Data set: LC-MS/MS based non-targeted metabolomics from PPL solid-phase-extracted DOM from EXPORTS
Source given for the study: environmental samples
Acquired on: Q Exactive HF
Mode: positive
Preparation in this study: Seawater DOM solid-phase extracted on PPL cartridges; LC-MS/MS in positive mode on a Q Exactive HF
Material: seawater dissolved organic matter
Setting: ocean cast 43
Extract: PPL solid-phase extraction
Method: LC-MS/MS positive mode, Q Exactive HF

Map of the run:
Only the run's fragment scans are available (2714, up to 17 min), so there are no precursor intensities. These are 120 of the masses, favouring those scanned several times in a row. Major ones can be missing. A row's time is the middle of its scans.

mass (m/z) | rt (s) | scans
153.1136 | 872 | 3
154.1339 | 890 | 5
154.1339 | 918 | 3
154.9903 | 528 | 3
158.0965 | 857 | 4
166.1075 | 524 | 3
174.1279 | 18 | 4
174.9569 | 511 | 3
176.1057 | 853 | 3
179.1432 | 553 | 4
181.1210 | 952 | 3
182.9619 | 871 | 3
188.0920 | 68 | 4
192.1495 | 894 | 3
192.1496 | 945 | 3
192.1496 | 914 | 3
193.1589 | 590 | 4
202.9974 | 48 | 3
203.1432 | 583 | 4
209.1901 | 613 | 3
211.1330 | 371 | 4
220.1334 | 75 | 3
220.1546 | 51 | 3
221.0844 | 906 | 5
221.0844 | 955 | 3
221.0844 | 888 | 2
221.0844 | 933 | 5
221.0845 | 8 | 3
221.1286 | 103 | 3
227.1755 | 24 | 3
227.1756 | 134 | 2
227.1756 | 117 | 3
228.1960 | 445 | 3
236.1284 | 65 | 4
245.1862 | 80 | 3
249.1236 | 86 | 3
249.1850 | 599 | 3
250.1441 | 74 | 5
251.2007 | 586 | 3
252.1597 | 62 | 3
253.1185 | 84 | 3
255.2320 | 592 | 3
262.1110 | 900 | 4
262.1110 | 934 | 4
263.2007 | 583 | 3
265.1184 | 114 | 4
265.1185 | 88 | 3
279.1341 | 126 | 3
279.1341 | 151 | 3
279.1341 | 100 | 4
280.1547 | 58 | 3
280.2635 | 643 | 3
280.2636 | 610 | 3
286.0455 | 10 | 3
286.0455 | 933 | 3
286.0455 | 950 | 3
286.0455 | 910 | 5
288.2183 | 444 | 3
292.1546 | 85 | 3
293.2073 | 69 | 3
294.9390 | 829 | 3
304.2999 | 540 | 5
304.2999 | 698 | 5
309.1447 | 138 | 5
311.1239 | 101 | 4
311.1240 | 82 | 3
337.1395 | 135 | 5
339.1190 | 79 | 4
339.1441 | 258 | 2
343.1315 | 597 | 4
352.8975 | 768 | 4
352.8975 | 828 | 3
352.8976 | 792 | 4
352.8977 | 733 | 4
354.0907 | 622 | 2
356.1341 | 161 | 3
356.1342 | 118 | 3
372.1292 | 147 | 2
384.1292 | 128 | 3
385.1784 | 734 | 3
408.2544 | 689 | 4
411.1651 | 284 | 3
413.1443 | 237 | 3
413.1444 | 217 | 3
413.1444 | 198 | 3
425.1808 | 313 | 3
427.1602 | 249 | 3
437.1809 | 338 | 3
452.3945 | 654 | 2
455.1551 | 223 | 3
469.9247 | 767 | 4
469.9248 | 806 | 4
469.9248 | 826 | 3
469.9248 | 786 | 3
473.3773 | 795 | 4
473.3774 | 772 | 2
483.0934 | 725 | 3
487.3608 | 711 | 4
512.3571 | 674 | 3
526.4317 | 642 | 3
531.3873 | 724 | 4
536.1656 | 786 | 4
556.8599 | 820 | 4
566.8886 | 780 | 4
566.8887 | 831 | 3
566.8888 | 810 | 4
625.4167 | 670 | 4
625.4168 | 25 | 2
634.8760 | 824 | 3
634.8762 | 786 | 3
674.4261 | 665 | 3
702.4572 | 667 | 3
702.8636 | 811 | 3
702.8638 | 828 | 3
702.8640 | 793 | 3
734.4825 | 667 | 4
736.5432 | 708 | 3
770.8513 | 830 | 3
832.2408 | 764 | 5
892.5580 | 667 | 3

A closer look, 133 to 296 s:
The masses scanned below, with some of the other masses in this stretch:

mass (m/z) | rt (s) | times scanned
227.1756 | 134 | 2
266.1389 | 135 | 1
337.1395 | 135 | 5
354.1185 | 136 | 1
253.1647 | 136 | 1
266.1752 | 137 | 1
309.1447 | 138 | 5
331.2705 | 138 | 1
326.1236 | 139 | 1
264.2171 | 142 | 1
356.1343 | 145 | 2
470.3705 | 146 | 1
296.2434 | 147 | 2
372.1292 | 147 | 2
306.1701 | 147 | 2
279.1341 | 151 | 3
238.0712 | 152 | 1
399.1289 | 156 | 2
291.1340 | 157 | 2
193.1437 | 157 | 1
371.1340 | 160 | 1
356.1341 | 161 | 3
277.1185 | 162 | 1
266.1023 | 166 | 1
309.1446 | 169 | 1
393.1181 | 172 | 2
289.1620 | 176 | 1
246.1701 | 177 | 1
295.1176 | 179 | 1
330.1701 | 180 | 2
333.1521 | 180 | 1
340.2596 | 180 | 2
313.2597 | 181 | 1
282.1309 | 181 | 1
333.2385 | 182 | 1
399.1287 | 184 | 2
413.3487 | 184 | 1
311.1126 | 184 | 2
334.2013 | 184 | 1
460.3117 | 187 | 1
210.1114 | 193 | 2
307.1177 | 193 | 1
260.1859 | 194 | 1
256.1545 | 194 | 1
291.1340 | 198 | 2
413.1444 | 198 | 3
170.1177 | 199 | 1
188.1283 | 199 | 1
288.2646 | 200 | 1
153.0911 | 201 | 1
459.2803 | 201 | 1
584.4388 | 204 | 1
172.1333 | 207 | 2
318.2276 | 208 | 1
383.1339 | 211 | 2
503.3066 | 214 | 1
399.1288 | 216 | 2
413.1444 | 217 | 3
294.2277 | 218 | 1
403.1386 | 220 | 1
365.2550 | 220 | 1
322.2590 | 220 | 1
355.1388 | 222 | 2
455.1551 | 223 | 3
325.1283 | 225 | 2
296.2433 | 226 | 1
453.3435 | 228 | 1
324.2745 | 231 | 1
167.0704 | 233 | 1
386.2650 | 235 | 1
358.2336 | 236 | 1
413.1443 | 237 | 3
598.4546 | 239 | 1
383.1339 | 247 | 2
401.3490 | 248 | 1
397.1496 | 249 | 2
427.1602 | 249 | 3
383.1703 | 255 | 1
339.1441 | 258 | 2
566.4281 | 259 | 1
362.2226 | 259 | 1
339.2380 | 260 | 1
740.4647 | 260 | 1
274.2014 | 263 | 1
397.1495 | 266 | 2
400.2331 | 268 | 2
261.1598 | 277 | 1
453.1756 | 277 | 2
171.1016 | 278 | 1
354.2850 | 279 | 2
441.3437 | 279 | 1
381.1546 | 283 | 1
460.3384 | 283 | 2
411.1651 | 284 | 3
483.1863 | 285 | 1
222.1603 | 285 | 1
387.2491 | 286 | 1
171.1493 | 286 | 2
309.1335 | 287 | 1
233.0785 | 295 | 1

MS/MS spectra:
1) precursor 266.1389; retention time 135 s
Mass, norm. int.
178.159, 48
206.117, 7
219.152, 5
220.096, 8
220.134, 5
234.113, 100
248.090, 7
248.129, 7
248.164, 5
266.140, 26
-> Ion formula C14H20NO4+; adduct and structure open.
Annotated peaks:
  266.140 C14H20NO4+ (precursor)
  248.129 C14H18NO3+
  234.113 C13H16NO3+
  220.134 C13H18NO2+
  178.159 C12H20N+

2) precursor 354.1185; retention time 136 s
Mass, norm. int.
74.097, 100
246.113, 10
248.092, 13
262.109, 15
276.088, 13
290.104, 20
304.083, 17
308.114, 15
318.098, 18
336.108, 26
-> Likely formula C16H19NO8 ([M+H]+, ion C16H20NO8+).
Annotated peaks:
  318.098 C16H16NO6+
  308.114 C15H18NO6+
  304.083 C15H14NO6+
  290.104 C15H16NO5+
  276.088 C14H14NO5+
  262.109 C14H16NO4+
  248.092 C13H14NO4+
  246.113 C14H16NO3+
  74.097 C4H12N+

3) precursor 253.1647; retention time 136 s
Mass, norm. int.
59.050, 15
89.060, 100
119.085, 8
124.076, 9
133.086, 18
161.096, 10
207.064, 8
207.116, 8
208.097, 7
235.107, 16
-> Likely formula C11H24O6 ([M+H]+, ion C11H25O6+). Class: Organooxygen compounds.
Annotated peaks:
  133.086 C6H13O3+
  119.085 C9H11+
  89.060 C4H9O2+
  59.050 C3H7O+
Possible structures for C11H24O6 [M+H]+ (probability):
  0.07 CC(CO)OCCOCCOCCOCCO (in silico)
  0.03 OCCCOCCOCCOCCOCCO (in silico)
  0.90 something else

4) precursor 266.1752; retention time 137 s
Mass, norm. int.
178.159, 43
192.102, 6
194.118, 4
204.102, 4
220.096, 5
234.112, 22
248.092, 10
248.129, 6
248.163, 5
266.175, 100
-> Ion formula C15H24NO3+; adduct and structure open.
Annotated peaks:
  266.175 C15H24NO3+ (precursor)
  204.102 C12H14NO2+
  194.118 C11H16NO2+
  192.102 C11H14NO2+
  178.159 C12H20N+

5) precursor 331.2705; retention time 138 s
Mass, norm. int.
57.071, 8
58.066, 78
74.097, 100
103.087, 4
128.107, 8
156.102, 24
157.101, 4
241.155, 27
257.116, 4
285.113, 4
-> By mass alone: 156.102 C8H14NO2+, 128.107 C7H14NO+, 74.097 C4H12N+.

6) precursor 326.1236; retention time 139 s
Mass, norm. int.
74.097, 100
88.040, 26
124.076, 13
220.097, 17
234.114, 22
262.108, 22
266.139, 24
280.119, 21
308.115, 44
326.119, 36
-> Likely formula C15H19NO7 ([M+H]+, ion C15H20NO7+).
Annotated peaks:
  308.115 C15H18NO6+
  280.119 C14H18NO5+
  262.108 C14H16NO4+
  234.114 C13H16NO3+
  220.097 C12H14NO3+
  124.076 C7H10NO+
  88.040 C3H6NO2+
  74.097 C4H12N+

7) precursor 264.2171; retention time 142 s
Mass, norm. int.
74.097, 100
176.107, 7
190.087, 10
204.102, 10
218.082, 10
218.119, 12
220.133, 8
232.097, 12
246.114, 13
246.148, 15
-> Best ion formula, uncertain: C13H30NO4+.
Annotated peaks:
  74.097 C4H12N+

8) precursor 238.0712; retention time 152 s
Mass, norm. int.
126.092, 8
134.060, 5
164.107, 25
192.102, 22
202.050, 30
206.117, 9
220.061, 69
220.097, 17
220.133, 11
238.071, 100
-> Best ion formula, uncertain: C11H12NO5+.
Annotated peaks:
  238.071 C11H12NO5+ (precursor)
  220.061 C11H10NO4+
  202.050 C11H8NO3+
  134.060 C8H8NO+

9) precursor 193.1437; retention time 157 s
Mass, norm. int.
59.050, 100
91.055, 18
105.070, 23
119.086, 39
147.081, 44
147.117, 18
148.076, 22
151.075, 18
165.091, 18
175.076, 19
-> Likely formula C9H20O4 ([M+H]+, ion C9H21O4+).

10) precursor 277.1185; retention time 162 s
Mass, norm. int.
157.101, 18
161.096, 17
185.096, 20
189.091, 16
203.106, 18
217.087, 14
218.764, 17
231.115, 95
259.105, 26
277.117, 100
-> Neutral losses: CH2O2 to 231.115. By mass alone: 157.101 C12H13+.

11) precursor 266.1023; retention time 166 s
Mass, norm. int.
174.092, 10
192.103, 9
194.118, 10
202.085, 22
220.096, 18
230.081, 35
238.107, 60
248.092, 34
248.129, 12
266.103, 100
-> Ion formula C13H16NO5+; adduct and structure open.
Annotated peaks:
  266.103 C13H16NO5+ (precursor)
  248.092 C13H14NO4+
  230.081 C13H12NO3+
  194.118 C11H16NO2+
  192.103 C11H14NO2+
  174.092 C11H12NO+

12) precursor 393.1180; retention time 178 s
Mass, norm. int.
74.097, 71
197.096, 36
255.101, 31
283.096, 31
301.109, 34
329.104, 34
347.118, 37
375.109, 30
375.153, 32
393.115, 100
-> Best ion formula, uncertain: C19H21O9+.
Annotated peaks:
  393.115 C19H21O9+ (precursor)
  375.109 C19H19O8+
  329.104 C18H17O6+
  301.109 C17H17O5+
  197.096 C14H13O+

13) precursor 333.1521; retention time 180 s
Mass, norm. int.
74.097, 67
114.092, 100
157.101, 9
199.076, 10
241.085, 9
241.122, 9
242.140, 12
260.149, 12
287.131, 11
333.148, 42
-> By mass alone: 114.092 C6H12NO+, 74.097 C4H12N+.

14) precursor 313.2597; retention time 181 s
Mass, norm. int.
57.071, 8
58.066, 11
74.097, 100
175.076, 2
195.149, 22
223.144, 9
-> By mass alone: 74.097 C4H12N+. Tentative formulas, best first: C16H33N4O2+, score 0.11.

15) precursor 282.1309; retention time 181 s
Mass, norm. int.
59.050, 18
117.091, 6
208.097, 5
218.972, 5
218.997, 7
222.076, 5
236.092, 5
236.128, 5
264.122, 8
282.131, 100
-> Neutral losses: H2O to 264.122. By mass alone: 117.091 C6H13O2+.

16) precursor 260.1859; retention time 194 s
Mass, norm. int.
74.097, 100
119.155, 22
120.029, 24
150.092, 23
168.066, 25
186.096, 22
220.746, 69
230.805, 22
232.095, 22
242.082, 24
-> By mass alone: 74.097 C4H12N+.

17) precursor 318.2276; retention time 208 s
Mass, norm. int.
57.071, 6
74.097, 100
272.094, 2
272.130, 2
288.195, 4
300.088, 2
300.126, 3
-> Best ion formula, uncertain: C16H32NO5+.
Annotated peaks:
  74.097 C4H12N+
  57.071 C4H9+

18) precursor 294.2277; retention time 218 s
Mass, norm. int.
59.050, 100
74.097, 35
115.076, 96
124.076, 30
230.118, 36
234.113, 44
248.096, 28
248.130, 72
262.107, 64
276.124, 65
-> Best ion formula, uncertain: C14H32NO5+. The call may need more than this one scan.

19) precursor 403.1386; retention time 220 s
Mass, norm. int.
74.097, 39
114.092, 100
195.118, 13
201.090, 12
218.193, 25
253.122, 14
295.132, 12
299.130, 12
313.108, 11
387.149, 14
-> Best ion formula, uncertain: C21H23O8+. This ion alone may not settle the call. Much of the strong signal is not assigned to this ion.

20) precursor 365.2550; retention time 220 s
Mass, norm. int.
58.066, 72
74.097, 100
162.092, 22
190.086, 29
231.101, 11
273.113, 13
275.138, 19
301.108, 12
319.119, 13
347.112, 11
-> By mass alone: 162.092 C10H12NO+, 74.097 C4H12N+.

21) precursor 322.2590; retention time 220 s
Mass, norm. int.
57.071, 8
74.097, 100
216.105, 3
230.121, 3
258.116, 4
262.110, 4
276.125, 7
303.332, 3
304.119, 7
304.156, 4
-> Best ion formula, uncertain: C16H36NO5+.
Annotated peaks:
  57.071 C4H9+

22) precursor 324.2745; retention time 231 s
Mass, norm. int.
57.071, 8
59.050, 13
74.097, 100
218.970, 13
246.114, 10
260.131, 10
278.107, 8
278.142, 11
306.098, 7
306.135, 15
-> Best ion formula, uncertain: C16H38NO5+.
Annotated peaks:
  59.050 C3H7O+
  57.071 C4H9+

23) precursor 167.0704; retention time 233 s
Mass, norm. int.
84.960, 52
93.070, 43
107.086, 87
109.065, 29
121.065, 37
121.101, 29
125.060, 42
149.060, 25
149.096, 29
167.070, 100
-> Likely formula C9H10O3 ([M+H]+, ion C9H11O3+).
Annotated peaks:
  167.070 C9H11O3+ (precursor)
  149.060 C9H9O2+
  125.060 C7H9O2+
  121.065 C8H9O+
  109.065 C7H9O+
  93.070 C7H9+

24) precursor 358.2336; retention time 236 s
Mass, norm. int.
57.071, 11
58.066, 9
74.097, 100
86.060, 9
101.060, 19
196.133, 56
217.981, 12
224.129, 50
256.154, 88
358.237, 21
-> Best ion formula, uncertain: C17H32N3O5+. This ion alone may not settle the call.
Annotated peaks:
  358.237 C17H32N3O5+ (precursor)
  256.154 C13H22NO4+
  224.129 C12H18NO3+
  196.133 C11H18NO2+
  101.060 C5H9O2+
  86.060 C4H8NO+
  74.097 C4H12N+
  58.066 C3H8N+
  57.071 C4H9+

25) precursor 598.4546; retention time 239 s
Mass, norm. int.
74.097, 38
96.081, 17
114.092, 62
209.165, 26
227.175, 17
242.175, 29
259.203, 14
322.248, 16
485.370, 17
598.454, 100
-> Likely formula C31H59N5O6 ([M+H]+, ion C31H60N5O6+). A better scan would help confirm this.
Annotated peaks:
  598.454 C31H60N5O6+ (precursor)
  259.203 C13H27N2O3+
  242.175 C13H24NO3+
  227.175 C12H23N2O2+
  209.165 C12H21N2O+
  114.092 C6H12NO+
  96.081 C6H10N+
  74.097 C4H12N+
Possible structures for C31H59N5O6 [M+H]+ (probability):
  0.16 COC(=O)CCCCCNC(=O)CCCCCNC(=O)CCCCCNC(=O)CCCCCNC(=O)CCCCCN (in silico)
  0.84 something else

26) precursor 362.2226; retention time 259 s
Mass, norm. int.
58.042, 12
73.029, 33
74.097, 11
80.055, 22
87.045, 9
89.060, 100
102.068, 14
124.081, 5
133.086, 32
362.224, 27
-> By mass alone: 133.086 C6H13O3+, 89.060 C4H9O2+, 87.045 C4H7O2+, 74.097 C4H12N+, 73.029 C3H5O2+. Possible markers: 133.086 (polyethylene glycol unit), 89.060 (polyethylene glycol unit).

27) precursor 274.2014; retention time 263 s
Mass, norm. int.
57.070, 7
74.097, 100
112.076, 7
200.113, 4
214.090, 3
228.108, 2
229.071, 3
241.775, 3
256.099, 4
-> Tentative formulas, best first: C14H28NO4+, score 0.80. If C14H28NO4+: assigned ions: 112.076 C6H10NO+, 74.097 C4H12N+, 57.070 C4H9+.

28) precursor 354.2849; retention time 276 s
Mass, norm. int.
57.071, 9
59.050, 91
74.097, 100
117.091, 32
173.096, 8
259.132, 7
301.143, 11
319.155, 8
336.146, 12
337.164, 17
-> Best ion formula, uncertain: C17H40NO6+. A better scan would help confirm this.
Annotated peaks:
  117.091 C6H13O2+
  59.050 C3H7O+
  57.071 C4H9+

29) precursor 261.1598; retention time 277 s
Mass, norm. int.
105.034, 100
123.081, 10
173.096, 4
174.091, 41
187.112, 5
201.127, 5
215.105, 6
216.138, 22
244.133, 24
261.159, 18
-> Likely formula C15H20N2O2 ([M+H]+, ion C15H21N2O2+).
Annotated peaks:
  261.159 C15H21N2O2+ (precursor)
  244.133 C15H18NO2+
  216.138 C14H18NO+
  201.127 C14H17O+
  187.112 C13H15O+
  174.091 C11H12NO+
  173.096 C12H13O+
  123.081 C8H11O+
  105.034 C7H5O+

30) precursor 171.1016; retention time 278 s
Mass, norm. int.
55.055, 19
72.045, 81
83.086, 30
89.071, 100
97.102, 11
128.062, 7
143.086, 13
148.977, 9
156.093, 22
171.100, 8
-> Ion formula C9H15O3+; adduct and structure open. Much of the strong signal is not assigned to this ion.

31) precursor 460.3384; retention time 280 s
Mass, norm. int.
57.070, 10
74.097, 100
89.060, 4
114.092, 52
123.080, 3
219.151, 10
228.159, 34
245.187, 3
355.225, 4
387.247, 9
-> Likely formula C23H42N2O6 ([M+NH4]+, ion C23H46N3O6+). A better scan would help confirm this.
Annotated peaks:
  228.159 C12H22NO3+
  219.151 C13H19N2O+
  114.092 C6H12NO+
  74.097 C4H12N+
  57.070 C4H9+

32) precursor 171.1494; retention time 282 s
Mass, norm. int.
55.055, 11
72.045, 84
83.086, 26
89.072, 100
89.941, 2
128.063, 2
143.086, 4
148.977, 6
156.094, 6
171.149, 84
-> Likely formula C9H18N2O ([M+H]+, ion C9H19N2O+).
Annotated peaks:
  171.149 C9H19N2O+ (precursor)
  89.072 C3H9N2O+
  83.086 C6H11+
  72.045 C3H6NO+
  55.055 C4H7+
Possible structures for C9H18N2O [M+H]+ (probability):
  0.14 3-Cyclohexyl-1,1-dimethylurea, CN(C)C(=O)NC1CCCCC1
  0.86 something else

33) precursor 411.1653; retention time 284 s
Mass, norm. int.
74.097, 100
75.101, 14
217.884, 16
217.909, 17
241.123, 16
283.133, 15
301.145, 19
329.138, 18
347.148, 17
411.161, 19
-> Likely formula C20H26O9 ([M+H]+, ion C20H27O9+).
Annotated peaks:
  301.145 C18H21O4+
  283.133 C18H19O3+
  241.123 C16H17O2+
Possible structures for C20H26O9 [M+H]+ (probability):
  0.43 Bruceine D, CC1=CC(=O)C(O)C2(C)C1CC1OC(=O)C(O)C3(O)C4(C)OCC13C2C(O)C4O
  0.20 13,21-dihydroeurycomanone, CC1=CC(=O)C(O)C2(C)C1CC1OC(=O)C(O)C3(O)C(C)C(O)C4(O)OCC13C42
  0.05 Eurycomanol, C=C1C(O)C2(O)OCC34C(CC5C(C)=CC(O)C(O)C5(C)C23)OC(=O)C(O)C14O
  0.32 something else

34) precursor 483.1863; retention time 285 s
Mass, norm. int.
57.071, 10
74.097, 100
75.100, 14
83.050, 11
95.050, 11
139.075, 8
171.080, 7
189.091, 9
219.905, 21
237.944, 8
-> Best ion formula, uncertain: C23H31O11+. This ion alone may not settle the call. Much of the strong signal is not assigned to this ion.

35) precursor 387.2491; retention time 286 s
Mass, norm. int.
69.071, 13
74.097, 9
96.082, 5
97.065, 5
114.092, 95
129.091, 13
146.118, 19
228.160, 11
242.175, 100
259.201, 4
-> Likely formula C19H34N2O6 ([M+H]+, ion C19H35N2O6+).
Annotated peaks:
  242.175 C13H24NO3+
  228.160 C12H22NO3+
  146.118 C7H16NO2+
  129.091 C7H13O2+
  114.092 C6H12NO+
  97.065 C6H9O+
  96.082 C6H10N+
  74.097 C4H12N+
  69.071 C5H9+
Possible structures for C19H34N2O6 [M+H]+ (probability):
  0.16 COC(=O)CCCCCNC(=O)CCCCCNC(=O)CCCCC(=O)O (in silico)
  0.84 something else

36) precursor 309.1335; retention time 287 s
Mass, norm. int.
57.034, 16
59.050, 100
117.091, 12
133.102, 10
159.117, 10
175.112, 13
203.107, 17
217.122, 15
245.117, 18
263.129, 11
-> Likely formula C16H20O6 ([M+H]+, ion C16H21O6+).
Annotated peaks:
  263.129 C15H19O4+
  245.117 C15H17O3+
  203.107 C13H15O2+
  175.112 C12H15O+
  159.117 C12H15+
  133.102 C10H13+
  117.091 C6H13O2+
  59.050 C3H7O+
  57.034 C3H5O+

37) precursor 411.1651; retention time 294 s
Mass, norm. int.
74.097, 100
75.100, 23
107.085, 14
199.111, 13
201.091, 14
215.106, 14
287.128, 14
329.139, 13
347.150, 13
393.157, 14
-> Likely formula C20H26O9 ([M+H]+, ion C20H27O9+).
Annotated peaks:
  393.157 C20H25O8+
  347.150 C19H23O6+
  329.139 C19H21O5+
  287.128 C17H19O4+
  199.111 C14H15O+
  107.085 C8H11+

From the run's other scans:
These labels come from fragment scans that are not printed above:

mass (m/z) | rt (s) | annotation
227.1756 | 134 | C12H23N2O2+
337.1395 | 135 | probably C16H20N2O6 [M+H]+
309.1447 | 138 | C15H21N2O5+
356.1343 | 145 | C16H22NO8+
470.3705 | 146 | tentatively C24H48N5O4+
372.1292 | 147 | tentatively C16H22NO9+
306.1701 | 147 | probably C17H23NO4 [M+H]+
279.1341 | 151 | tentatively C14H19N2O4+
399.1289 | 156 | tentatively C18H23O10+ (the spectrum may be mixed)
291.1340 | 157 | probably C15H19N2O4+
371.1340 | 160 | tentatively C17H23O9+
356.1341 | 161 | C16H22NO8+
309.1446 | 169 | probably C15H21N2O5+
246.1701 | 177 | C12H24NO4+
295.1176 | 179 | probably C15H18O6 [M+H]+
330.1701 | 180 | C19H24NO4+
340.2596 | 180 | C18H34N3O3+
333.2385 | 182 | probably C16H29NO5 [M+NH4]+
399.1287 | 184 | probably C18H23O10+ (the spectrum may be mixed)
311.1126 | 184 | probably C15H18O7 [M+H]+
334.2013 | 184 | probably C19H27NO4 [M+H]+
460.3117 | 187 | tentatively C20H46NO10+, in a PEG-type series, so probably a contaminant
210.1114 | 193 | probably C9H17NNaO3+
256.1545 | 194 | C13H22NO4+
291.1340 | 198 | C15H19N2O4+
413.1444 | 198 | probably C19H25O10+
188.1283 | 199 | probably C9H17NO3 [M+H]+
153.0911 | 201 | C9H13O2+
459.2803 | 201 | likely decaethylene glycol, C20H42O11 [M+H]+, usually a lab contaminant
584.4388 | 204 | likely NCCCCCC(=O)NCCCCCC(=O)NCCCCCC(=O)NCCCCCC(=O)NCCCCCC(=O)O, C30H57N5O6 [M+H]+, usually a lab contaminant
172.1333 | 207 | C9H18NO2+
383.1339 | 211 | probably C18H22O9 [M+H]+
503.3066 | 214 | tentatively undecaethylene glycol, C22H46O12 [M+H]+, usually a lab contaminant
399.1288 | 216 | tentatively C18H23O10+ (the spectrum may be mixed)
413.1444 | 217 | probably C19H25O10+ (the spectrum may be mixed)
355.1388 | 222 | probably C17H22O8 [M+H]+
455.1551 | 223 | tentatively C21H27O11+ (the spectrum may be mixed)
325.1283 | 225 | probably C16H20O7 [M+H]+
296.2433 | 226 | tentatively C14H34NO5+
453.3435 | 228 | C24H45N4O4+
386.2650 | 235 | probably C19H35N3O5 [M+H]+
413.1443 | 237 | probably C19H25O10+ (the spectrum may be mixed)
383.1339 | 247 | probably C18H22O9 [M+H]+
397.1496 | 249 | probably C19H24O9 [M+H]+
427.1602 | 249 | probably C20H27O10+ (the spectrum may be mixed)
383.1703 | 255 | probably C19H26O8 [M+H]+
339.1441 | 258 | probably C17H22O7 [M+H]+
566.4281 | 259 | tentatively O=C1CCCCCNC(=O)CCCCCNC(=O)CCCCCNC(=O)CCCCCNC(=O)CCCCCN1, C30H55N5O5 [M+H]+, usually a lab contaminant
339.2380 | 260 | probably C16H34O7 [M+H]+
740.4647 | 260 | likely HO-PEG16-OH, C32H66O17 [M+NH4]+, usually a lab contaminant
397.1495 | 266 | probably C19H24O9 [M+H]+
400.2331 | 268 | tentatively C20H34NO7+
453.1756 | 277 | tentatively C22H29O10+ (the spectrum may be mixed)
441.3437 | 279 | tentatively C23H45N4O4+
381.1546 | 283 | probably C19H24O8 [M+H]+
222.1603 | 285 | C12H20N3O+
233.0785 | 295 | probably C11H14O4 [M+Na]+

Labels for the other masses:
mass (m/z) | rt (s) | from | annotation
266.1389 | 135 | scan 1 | C14H20NO4+
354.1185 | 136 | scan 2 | probably C16H19NO8 [M+H]+
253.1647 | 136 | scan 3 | probably C11H24O6 [M+H]+
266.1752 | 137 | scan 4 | C15H24NO3+
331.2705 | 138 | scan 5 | not assigned
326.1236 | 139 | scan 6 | probably C15H19NO7 [M+H]+
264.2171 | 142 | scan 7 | tentatively C13H30NO4+
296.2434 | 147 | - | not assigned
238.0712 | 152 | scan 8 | tentatively C11H12NO5+
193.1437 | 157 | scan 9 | probably C9H20O4 [M+H]+
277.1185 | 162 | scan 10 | not assigned
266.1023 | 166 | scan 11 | C13H16NO5+
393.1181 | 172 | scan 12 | tentatively C19H21O9+
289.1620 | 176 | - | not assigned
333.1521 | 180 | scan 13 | not assigned
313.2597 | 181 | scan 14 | not assigned
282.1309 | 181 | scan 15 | not assigned
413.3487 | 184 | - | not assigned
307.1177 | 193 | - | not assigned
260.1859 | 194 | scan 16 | not assigned
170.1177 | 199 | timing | probably [M+H-H2O]+ of the molecule that gives 188.1283 (C9H17NO3)
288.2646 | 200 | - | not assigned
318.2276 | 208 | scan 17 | tentatively C16H32NO5+
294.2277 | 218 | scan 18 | tentatively C14H32NO5+
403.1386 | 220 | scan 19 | tentatively C21H23O8+ (the spectrum may be mixed)
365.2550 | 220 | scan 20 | not assigned
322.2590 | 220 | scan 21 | tentatively C16H36NO5+
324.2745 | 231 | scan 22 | tentatively C16H38NO5+
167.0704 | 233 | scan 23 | probably C9H10O3 [M+H]+
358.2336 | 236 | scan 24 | tentatively C17H32N3O5+
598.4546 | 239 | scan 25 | probably C31H59N5O6 [M+H]+
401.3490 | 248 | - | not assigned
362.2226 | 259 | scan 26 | not assigned
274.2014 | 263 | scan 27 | not assigned
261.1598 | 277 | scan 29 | probably C15H20N2O2 [M+H]+
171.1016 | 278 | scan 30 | probably C9H15O3+ (the spectrum may be mixed)
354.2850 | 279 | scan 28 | tentatively C17H40NO6+
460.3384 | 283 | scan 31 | probably C23H42N2O6 [M+NH4]+
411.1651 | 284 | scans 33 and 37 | probably C20H26O9 [M+H]+
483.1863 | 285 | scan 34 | tentatively C23H31O11+ (the spectrum may be mixed)
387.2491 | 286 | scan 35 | probably C19H34N2O6 [M+H]+
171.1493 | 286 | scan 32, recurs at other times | probably C9H18N2O [M+H]+ (perhaps background, or a peak's tail)
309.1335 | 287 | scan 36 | probably C16H20O6 [M+H]+

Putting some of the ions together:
- At 199 s, 2 masses probably come from one molecule, C9H17NO3: 188.1283 [M+H]+ and 170.1177 [M+H-H2O]+.